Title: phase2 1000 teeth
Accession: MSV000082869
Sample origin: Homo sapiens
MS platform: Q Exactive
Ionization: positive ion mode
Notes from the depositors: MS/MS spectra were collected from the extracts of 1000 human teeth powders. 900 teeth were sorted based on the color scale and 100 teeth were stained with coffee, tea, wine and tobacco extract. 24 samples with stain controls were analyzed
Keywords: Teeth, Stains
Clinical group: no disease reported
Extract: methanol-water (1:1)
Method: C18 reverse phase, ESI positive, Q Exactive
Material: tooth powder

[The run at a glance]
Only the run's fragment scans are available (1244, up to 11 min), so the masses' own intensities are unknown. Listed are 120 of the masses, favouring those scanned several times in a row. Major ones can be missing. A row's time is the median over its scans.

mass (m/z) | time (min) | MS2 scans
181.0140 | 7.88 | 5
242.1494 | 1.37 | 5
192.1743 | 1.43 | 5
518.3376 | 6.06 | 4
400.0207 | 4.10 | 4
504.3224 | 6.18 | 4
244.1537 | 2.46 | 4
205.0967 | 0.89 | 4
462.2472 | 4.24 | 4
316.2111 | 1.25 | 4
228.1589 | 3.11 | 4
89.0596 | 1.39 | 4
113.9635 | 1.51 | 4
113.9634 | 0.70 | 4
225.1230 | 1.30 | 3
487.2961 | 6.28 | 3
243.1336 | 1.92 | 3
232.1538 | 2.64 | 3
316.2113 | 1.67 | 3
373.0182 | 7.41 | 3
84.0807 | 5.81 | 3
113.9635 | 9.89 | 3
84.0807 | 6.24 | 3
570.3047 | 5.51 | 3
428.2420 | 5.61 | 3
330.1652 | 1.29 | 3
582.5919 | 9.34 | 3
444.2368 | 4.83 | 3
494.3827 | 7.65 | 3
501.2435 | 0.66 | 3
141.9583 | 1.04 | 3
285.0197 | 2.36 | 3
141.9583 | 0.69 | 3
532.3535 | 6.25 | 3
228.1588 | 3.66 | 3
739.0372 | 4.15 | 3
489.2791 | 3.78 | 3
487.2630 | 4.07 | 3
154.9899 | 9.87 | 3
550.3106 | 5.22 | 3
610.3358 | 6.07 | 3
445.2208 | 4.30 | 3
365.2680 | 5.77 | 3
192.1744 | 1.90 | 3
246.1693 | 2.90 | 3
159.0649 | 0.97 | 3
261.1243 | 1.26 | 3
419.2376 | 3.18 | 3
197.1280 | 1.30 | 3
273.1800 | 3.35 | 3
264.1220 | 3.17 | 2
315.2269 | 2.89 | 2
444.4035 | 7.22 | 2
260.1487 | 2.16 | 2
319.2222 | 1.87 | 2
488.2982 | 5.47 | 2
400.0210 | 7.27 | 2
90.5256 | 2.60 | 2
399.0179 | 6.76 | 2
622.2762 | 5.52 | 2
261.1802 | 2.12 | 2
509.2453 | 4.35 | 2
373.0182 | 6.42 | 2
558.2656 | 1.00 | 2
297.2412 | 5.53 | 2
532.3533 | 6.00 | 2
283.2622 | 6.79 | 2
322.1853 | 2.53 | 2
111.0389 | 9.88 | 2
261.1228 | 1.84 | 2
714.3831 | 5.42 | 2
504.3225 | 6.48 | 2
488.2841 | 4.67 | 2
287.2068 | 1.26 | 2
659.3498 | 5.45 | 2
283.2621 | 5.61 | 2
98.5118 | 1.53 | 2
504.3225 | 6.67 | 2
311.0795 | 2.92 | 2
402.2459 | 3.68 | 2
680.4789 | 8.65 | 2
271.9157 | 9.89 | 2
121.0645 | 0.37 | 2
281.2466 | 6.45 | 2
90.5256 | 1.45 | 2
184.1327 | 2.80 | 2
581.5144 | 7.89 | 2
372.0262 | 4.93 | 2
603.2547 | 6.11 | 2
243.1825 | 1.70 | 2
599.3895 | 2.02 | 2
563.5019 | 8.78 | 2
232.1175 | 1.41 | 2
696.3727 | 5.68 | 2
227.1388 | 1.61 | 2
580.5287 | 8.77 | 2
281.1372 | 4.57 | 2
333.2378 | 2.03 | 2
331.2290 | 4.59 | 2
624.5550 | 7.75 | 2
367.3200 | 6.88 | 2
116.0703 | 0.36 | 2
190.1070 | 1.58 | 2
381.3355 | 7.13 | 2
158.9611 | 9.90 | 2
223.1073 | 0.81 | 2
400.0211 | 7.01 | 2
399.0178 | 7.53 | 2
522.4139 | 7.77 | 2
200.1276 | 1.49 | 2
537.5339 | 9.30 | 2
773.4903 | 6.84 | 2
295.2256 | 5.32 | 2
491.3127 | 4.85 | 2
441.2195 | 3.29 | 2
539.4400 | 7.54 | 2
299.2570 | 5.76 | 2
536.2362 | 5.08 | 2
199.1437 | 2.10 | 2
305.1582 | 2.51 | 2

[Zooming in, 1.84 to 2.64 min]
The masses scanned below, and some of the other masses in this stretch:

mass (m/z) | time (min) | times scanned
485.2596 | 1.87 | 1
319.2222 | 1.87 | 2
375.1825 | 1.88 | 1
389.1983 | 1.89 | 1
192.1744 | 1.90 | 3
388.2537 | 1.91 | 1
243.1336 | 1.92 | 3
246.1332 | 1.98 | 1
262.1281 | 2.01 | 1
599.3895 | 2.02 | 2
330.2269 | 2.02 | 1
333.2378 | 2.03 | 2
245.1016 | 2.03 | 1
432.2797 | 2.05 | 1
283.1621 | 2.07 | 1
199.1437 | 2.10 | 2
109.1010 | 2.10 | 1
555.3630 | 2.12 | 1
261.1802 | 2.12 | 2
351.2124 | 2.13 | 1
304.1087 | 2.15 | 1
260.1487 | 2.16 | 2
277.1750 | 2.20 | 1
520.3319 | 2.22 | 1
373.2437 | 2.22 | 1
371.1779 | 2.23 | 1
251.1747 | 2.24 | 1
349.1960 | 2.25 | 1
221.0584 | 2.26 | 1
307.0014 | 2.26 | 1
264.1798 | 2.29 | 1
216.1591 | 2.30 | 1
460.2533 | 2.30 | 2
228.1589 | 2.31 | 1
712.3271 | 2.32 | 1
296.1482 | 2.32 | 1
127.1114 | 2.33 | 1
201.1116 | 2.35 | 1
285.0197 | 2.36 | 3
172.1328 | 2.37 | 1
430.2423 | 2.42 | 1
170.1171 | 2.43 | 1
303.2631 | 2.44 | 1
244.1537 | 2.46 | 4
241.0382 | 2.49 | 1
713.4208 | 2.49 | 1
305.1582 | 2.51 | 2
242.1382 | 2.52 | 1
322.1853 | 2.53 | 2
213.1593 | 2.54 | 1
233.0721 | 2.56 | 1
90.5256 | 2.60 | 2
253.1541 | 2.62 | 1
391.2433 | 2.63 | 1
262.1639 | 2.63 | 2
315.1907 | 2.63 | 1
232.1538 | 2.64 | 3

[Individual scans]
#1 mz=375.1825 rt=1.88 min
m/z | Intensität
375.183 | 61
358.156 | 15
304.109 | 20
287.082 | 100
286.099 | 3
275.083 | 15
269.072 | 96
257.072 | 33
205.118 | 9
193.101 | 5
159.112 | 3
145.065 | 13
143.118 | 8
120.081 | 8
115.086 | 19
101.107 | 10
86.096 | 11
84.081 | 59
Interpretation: Neutral losses: NH3 to 358.156. Tentative formulas, best first: C20H28N2O3P+ 0.53; C21H28ClN2O2+ 0.45. The first would be C20H27N2O3P as [M+H]+. Under C20H28N2O3P+: fragment formulas: 358.156 C20H25NO3P+, 304.109 C16H19NO3P+, 287.082 C16H16O3P+, 275.083 C15H16O3P+, 193.101 C15H13+, 120.081 C8H10N+, 101.107 C5H13N2+, 86.096 C5H12N+, 84.081 C5H10N+.

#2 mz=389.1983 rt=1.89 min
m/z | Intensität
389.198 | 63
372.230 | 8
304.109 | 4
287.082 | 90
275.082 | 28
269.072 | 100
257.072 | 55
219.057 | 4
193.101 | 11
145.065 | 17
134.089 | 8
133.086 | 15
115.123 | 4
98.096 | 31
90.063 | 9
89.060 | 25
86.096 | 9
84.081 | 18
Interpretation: By mass alone: 133.086 C6H13O3+, 98.096 C6H12N+, 89.060 C4H9O2+, 86.096 C5H12N+, 84.081 C5H10N+.

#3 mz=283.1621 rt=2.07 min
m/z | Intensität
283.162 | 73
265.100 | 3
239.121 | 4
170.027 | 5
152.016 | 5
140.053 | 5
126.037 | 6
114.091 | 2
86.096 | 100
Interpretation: Best ion formula, uncertain: C12H24N2NaO4+. Another ion of the same compound would help confirm this. Confidence 0.73.
Peaks:
86.096 = C5H12N+
283.162 = C12H24N2NaO4+ precursor

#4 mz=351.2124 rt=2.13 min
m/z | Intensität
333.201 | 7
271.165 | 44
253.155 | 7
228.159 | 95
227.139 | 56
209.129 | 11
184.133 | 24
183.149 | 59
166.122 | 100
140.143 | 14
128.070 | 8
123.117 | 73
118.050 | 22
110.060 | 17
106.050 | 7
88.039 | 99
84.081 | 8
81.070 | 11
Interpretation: By mass alone: 140.143 C9H18N+, 128.070 C6H10NO2+, 123.117 C9H15+, 118.050 C4H8NO3+, 110.060 C6H8NO+, 106.050 C3H8NO3+, 88.039 C3H6NO2+, 84.081 C5H10N+, 81.070 C6H9+.

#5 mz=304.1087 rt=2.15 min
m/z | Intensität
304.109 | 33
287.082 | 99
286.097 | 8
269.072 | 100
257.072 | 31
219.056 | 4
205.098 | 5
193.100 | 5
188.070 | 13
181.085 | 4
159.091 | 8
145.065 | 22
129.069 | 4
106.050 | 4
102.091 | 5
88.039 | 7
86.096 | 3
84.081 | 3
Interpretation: Best ion formula, uncertain: C15H15FN3O3+. Confidence 0.61.
Peaks:
88.039 = C3H6NO2+
145.065 = C10H9O+
159.091 = C10H11N2+
181.085 = C10H13O3+
188.070 = C11H10NO2+
219.056 = C11H8FN2O2+ (loss of C4H7NO)
257.072 = C14H10FN2O2+ (loss of CH5NO)
269.072 = C15H10FN2O2+ (loss of H2O + NH3)
286.097 = C15H13FN3O2+ (loss of H2O)
287.082 = C15H12FN2O3+ (loss of NH3)
304.109 = C15H15FN3O3+ precursor

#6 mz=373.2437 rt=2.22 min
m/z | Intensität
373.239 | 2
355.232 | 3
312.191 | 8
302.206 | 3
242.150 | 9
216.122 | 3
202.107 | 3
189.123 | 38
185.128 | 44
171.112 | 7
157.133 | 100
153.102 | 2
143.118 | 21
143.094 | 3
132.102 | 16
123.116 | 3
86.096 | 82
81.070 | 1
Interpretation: C17H33N4O5+; most likely C17H32N4O5 as [M+H]+. No structure assigned. Confidence 0.99. Likely class: Polypeptides.
Peaks:
86.096 = C5H12N+
132.102 = C6H14NO2+
143.118 = C7H15N2O+
157.133 = C8H17N2O+
171.112 = C8H15N2O2+
185.128 = C9H17N2O2+
189.123 = C8H17N2O3+
242.150 = C11H20N3O3+
312.191 = C15H26N3O4+ (loss of C2H7NO)

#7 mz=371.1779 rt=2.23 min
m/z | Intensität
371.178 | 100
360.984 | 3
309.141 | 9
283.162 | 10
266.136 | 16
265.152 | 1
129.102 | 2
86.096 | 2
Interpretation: By mass alone: 129.102 C6H13N2O+, 86.096 C5H12N+.

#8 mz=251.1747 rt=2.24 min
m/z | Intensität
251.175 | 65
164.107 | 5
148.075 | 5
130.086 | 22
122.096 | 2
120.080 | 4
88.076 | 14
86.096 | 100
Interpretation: [M+H]+ of Lidocaine-N-Oxide (C14H22N2O2); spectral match. CC[N+]([O-])(CC)CC(=O)Nc1c(C)cccc1C. Class: Carboxylic acids and derivatives.
Peaks:
86.096 = C5H12N+
88.076 = C4H10NO+
120.080 = C8H10N+
122.096 = C8H12N+
130.086 = C6H12NO2+
148.075 = C9H10NO+
164.107 = C10H14NO+ (loss of C4H9NO)
251.175 = C14H23N2O2+ precursor

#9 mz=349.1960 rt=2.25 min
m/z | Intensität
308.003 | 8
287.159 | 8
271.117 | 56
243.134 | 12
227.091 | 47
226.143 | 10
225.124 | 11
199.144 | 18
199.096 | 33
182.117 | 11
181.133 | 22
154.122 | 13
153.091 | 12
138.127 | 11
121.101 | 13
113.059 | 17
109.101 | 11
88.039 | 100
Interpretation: By mass alone: 154.122 C9H16NO+, 138.127 C9H16N+, 121.101 C9H13+, 113.059 C6H9O2+, 109.101 C8H13+, 88.039 C3H6NO2+. Tentative formulas, best first: C15H29N2O7+ 0.24.

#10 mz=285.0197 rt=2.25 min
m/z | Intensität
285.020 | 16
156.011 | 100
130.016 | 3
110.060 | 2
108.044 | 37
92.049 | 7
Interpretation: Level 2: Sulfachloropyridazine | C10H9ClN4O2S | [M+H]+ | Nc1ccc(S(=O)(=O)Nc2ccc(Cl)nn2)cc1. Belongs to Benzenoids > Benzene and substituted derivatives.
Peaks:
92.049 = C6H6N+
108.044 = C6H6NO+
110.060 = C6H8NO+
130.016 = C4H5ClN3+
156.011 = C6H6NO2S+
285.020 = C10H10ClN4O2S+ precursor

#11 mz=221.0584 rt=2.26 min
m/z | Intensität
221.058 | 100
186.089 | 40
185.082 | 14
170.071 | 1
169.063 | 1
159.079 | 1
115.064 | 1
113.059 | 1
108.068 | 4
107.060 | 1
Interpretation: C10H10ClN4+; most likely C10H9ClN4 as [M+H]+. No structure assigned. Confidence 0.98.
Chance of each structure for C10H9ClN4 [M+H]+:
23% 4-N-(6-chloropyridazin-3-yl)benzene-1,4-diamine, Nc1ccc(Nc2ccc(Cl)nn2)cc1
4% 4-N-(5-chloropyrimidin-2-yl)benzene-1,4-diamine, Nc1ccc(Nc2ncc(Cl)cn2)cc1
3% Nc1ccc(Nc2nccc(Cl)n2)cc1 (in silico)
70% other
Peaks:
185.082 = C10H9N4+ (loss of HCl)
186.089 = C10H10N4+•
221.058 = C10H10ClN4+ precursor

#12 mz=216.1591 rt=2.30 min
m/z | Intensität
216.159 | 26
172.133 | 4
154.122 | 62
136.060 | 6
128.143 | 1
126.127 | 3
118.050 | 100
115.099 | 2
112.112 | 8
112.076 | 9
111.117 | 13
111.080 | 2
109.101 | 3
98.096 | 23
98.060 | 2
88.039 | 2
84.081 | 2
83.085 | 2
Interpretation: C11H22NO3+; most likely C11H21NO3 as [M+H]+. No structure assigned. Confidence 0.97.
Peaks:
98.096 = C6H12N+
111.117 = C8H15+
112.076 = C6H10NO+
112.112 = C7H14N+
118.050 = C4H8NO3+ (loss of C7H14)
154.122 = C9H16NO+ (loss of C2H6O2)
216.159 = C11H22NO3+ precursor

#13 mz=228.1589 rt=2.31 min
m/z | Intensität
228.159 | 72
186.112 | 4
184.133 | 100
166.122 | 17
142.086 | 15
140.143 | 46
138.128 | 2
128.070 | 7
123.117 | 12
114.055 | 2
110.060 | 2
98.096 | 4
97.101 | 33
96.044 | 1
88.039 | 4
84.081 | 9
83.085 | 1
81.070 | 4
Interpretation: Ion formula C12H22NO3+; adduct and structure open. Confidence 0.99.
Peaks:
84.081 = C5H10N+
97.101 = C7H13+
98.096 = C6H12N+
123.117 = C9H15+
128.070 = C6H10NO2+
140.143 = C9H18N+ (loss of C3H4O3)
142.086 = C7H12NO2+ (loss of C5H10O)
166.122 = C10H16NO+ (loss of C2H6O2)
184.133 = C10H18NO2+ (loss of C2H4O)
228.159 = C12H22NO3+ precursor

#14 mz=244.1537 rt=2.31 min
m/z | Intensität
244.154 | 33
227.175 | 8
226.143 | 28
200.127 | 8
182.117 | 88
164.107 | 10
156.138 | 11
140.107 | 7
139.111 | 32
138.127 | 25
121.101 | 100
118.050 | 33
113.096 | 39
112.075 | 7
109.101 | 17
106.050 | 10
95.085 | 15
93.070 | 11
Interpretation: Ion formula C12H22NO4+; adduct and structure open. Confidence 1.00.
Peaks:
93.070 = C7H9+
95.085 = C7H11+
106.050 = C3H8NO3+
109.101 = C8H13+
112.075 = C6H10NO+
113.096 = C7H13O+
118.050 = C4H8NO3+
121.101 = C9H13+
138.127 = C9H16N+
139.111 = C9H15O+
140.107 = C8H14NO+
156.138 = C9H18NO+ (loss of C3H4O3)
164.107 = C10H14NO+
182.117 = C10H16NO2+ (loss of C2H6O2)
200.127 = C10H18NO3+ (loss of C2H4O)
226.143 = C12H20NO3+ (loss of H2O)
244.154 = C12H22NO4+ precursor

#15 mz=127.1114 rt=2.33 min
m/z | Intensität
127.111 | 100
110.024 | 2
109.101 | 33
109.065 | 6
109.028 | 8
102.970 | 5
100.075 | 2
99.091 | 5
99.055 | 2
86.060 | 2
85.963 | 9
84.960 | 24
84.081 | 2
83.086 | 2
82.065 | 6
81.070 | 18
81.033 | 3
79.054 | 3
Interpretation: Ion formula C8H15O+; adduct and structure open.

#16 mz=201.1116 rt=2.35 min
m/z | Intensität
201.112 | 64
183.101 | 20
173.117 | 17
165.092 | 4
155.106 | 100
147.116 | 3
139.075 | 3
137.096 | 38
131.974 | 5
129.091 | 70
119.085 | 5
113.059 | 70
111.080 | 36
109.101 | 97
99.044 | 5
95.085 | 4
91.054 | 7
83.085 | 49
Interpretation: Ion formula C10H17O4+; adduct and structure open. Confidence 1.00.
Peaks:
83.085 = C6H11+
91.054 = C7H7+
95.085 = C7H11+
99.044 = C5H7O2+
109.101 = C8H13+ (loss of C2H4O4)
111.080 = C7H11O+ (loss of C3H6O3)
113.059 = C6H9O2+ (loss of C4H8O2)
119.085 = C9H11+
129.091 = C7H13O2+ (loss of C3H4O2)
137.096 = C9H13O+ (loss of CH2O2 + H2O)
155.106 = C9H15O2+ (loss of CH2O2)
173.117 = C9H17O3+ (loss of CO)
183.101 = C10H15O3+ (loss of H2O)
201.112 = C10H17O4+ precursor

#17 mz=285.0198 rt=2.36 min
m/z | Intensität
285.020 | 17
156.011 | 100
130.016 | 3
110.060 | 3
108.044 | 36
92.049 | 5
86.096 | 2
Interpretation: Neutral formula C10H9ClN4O2S ([M+H]+); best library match Sulfachloropyridazine, SMILES Nc1ccc(S(=O)(=O)Nc2ccc(Cl)nn2)cc1. (Benzenoids > Benzene and substituted derivatives).
Peaks:
92.049 = C6H6N+
108.044 = C6H6NO+
110.060 = C6H8NO+
130.016 = C4H5ClN3+
156.011 = C6H6NO2S+
285.020 = C10H10ClN4O2S+ precursor

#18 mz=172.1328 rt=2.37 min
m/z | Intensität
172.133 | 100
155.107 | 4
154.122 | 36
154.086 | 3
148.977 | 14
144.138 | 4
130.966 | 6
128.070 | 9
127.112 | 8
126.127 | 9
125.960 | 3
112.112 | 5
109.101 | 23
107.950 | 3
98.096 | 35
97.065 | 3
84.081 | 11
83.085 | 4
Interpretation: Ion formula C9H18NO2+; adduct and structure open. Confidence 0.97.
Peaks:
83.085 = C6H11+ (loss of C3H7NO2)
84.081 = C5H10N+ (loss of C4H8O2)
97.065 = C6H9O+ (loss of C3H9NO)
98.096 = C6H12N+ (loss of C3H6O2)
109.101 = C8H13+ (loss of CH5NO2)
112.112 = C7H14N+ (loss of C2H4O2)
126.127 = C8H16N+ (loss of CH2O2)
127.112 = C8H15O+ (loss of CH3NO)
128.070 = C6H10NO2+ (loss of C3H8)
144.138 = C8H18NO+ (loss of CO)
154.122 = C9H16NO+ (loss of H2O)
155.107 = C9H15O2+ (loss of NH3)
172.133 = C9H18NO2+ precursor

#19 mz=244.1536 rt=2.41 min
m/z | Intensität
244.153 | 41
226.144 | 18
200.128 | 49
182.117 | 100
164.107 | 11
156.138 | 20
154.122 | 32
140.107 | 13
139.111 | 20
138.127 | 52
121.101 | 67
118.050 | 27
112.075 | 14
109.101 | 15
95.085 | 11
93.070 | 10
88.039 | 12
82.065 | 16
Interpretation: Ion formula C12H22NO4+; adduct and structure open. Confidence 1.00.
Peaks:
82.065 = C5H8N+
88.039 = C3H6NO2+
93.070 = C7H9+
95.085 = C7H11+
109.101 = C8H13+
112.075 = C6H10NO+
118.050 = C4H8NO3+
121.101 = C9H13+
138.127 = C9H16N+
139.111 = C9H15O+
140.107 = C8H14NO+
154.122 = C9H16NO+ (loss of C3H6O3)
156.138 = C9H18NO+ (loss of C3H4O3)
164.107 = C10H14NO+
182.117 = C10H16NO2+ (loss of C2H6O2)
200.128 = C10H18NO3+ (loss of C2H4O)
226.144 = C12H20NO3+ (loss of H2O)
244.153 = C12H22NO4+ precursor

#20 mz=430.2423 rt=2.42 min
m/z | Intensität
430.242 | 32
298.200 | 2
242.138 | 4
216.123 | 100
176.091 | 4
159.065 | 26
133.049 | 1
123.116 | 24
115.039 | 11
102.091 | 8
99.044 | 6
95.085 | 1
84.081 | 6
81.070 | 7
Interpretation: Ion formula C21H36NO8+; adduct and structure open. Confidence 0.99. Likely class: Carboxylic acids and derivatives.
Peaks:
81.070 = C6H9+
84.081 = C5H10N+
99.044 = C5H7O2+
102.091 = C5H12NO+
115.039 = C5H7O3+
123.116 = C9H15+
159.065 = C7H11O4+
176.091 = C7H14NO4+
216.123 = C10H18NO4+
242.138 = C12H20NO4+
430.242 = C21H36NO8+ precursor

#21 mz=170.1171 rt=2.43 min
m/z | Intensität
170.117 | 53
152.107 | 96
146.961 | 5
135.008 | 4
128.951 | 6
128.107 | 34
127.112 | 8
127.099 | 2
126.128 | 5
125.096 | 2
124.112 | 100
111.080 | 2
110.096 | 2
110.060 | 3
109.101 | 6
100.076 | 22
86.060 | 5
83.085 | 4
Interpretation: Ion formula C9H16NO2+; adduct and structure open. Confidence 1.00.
Peaks:
86.060 = C4H8NO+ (loss of C5H8O)
100.076 = C5H10NO+ (loss of C4H6O)
109.101 = C8H13+ (loss of CH3NO2)
124.112 = C8H14N+ (loss of CH2O2)
126.128 = C8H16N+ (loss of CO2)
127.112 = C8H15O+ (loss of HNCO)
128.107 = C7H14NO+ (loss of C2H2O)
152.107 = C9H14NO+ (loss of H2O)
170.117 = C9H16NO2+ precursor

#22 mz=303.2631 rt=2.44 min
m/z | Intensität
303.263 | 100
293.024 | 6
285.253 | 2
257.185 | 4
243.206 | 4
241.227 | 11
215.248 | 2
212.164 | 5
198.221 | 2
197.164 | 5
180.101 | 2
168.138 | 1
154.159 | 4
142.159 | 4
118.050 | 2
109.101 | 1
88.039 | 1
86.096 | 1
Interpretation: Best ion formula, uncertain: C16H35N2O3+. Confidence 0.68.
Peaks:
86.096 = C5H12N+
88.039 = C3H6NO2+
109.101 = C8H13+
118.050 = C4H8NO3+
142.159 = C9H20N+
154.159 = C10H20N+
198.221 = C13H28N+
215.248 = C13H31N2+ (loss of C3H4O3)
241.227 = C14H29N2O+ (loss of C2H6O2)
243.206 = C13H27N2O2+ (loss of C3H8O)
285.253 = C16H33N2O2+ (loss of H2O)
303.263 = C16H35N2O3+ precursor

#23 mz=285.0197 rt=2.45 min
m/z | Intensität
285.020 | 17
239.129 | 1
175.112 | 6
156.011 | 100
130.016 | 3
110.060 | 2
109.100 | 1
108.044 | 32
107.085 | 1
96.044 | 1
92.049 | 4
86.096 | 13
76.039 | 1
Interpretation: Sulfachloropyridazine, C10H9ClN4O2S, [M+H]+, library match (level 2). SMILES Nc1ccc(S(=O)(=O)Nc2ccc(Cl)nn2)cc1. Belongs to Benzenoids / Benzene and substituted derivatives.
Peaks:
92.049 = C6H6N+
108.044 = C6H6NO+
110.060 = C6H8NO+
130.016 = C4H5ClN3+
156.011 = C6H6NO2S+
285.020 = C10H10ClN4O2S+ precursor

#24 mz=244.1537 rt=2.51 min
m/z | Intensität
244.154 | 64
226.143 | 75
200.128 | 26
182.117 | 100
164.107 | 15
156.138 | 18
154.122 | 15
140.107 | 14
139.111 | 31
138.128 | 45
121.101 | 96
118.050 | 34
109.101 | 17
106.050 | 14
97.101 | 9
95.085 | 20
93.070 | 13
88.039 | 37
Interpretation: Ion formula C12H22NO4+; adduct and structure open. Confidence 1.00.
Peaks:
88.039 = C3H6NO2+
93.070 = C7H9+
95.085 = C7H11+
97.101 = C7H13+
106.050 = C3H8NO3+
109.101 = C8H13+
118.050 = C4H8NO3+
121.101 = C9H13+
138.128 = C9H16N+
139.111 = C9H15O+
140.107 = C8H14NO+
154.122 = C9H16NO+ (loss of C3H6O3)
156.138 = C9H18NO+ (loss of C3H4O3)
164.107 = C10H14NO+
182.117 = C10H16NO2+ (loss of C2H6O2)
200.128 = C10H18NO3+ (loss of C2H4O)
226.143 = C12H20NO3+ (loss of H2O)
244.154 = C12H22NO4+ precursor

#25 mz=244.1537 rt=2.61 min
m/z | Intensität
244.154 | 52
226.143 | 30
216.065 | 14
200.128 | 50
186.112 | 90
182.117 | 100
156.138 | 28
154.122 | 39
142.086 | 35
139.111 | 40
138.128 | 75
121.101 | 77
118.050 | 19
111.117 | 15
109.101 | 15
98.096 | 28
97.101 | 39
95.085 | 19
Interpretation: Ion formula C12H22NO4+; adduct and structure open. Confidence 0.99.
Peaks:
95.085 = C7H11+
97.101 = C7H13+
98.096 = C6H12N+
109.101 = C8H13+
111.117 = C8H15+
118.050 = C4H8NO3+
121.101 = C9H13+
138.128 = C9H16N+
139.111 = C9H15O+
142.086 = C7H12NO2+
154.122 = C9H16NO+ (loss of C3H6O3)
156.138 = C9H18NO+ (loss of C3H4O3)
182.117 = C10H16NO2+ (loss of C2H6O2)
186.112 = C9H16NO3+ (loss of C3H6O)
200.128 = C10H18NO3+ (loss of C2H4O)
226.143 = C12H20NO3+ (loss of H2O)
244.154 = C12H22NO4+ precursor

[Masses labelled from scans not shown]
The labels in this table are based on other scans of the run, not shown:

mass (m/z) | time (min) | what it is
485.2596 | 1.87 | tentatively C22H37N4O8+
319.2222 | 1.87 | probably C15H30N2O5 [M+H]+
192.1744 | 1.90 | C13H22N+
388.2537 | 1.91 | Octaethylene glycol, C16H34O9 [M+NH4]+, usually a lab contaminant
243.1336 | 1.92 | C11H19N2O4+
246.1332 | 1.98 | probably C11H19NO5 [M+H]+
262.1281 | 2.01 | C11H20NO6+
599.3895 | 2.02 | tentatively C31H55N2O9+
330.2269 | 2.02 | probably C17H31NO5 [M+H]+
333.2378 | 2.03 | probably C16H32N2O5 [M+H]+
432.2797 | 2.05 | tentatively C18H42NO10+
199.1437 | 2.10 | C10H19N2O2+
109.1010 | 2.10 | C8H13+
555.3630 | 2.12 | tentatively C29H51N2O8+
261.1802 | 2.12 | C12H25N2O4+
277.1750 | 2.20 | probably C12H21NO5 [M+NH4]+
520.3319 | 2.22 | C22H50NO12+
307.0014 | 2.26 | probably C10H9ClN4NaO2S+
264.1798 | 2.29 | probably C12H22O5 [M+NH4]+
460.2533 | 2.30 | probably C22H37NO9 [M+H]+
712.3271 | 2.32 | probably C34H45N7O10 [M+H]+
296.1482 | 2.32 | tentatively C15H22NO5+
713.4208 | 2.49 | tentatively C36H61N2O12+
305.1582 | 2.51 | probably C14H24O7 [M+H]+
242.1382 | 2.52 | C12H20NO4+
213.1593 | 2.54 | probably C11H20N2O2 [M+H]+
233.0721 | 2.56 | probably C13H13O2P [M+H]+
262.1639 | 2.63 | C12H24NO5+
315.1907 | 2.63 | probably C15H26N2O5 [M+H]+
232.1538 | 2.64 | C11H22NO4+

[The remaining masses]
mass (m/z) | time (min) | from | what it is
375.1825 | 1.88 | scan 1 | unassigned
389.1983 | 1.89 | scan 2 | unassigned
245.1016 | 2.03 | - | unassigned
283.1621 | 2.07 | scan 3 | tentatively C12H24N2NaO4+
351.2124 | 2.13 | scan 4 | unassigned
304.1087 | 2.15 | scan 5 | tentatively C15H15FN3O3+
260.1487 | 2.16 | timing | probably [M+H]+ of the molecule that gives 277.1750 (C12H21NO5)
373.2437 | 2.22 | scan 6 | probably C17H32N4O5 [M+H]+
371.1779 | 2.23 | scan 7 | unassigned
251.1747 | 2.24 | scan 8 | putatively Lidocaine-N-Oxide, C14H22N2O2 [M+H]+
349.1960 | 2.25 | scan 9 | unassigned
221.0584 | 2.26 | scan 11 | probably C10H9ClN4 [M+H]+
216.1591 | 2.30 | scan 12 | probably C11H21NO3 [M+H]+
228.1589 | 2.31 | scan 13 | C12H22NO3+
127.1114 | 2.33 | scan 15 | probably C8H15O+
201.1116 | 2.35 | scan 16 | C10H17O4+
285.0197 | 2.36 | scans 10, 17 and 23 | putatively Sulfachloropyridazine, C10H9ClN4O2S [M+H]+, often an added standard
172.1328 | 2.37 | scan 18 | C9H18NO2+
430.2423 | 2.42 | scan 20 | C21H36NO8+
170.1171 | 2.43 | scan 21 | C9H16NO2+
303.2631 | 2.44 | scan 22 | tentatively C16H35N2O3+
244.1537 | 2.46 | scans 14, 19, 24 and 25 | C12H22NO4+
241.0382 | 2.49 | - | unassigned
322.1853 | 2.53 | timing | probably [M+NH4]+ of the molecule that gives 305.1582 (C14H24O7)
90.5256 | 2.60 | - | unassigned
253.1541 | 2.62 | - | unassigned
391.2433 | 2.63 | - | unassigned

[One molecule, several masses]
- At 2.20 min, 2 masses probably come from one molecule, C12H21NO5: 277.1750 [M+NH4]+ and 260.1487 [M+H]+.
- At 2.51 min, 2 masses probably come from one molecule, C14H24O7: 305.1582 [M+H]+ and 322.1853 [M+NH4]+.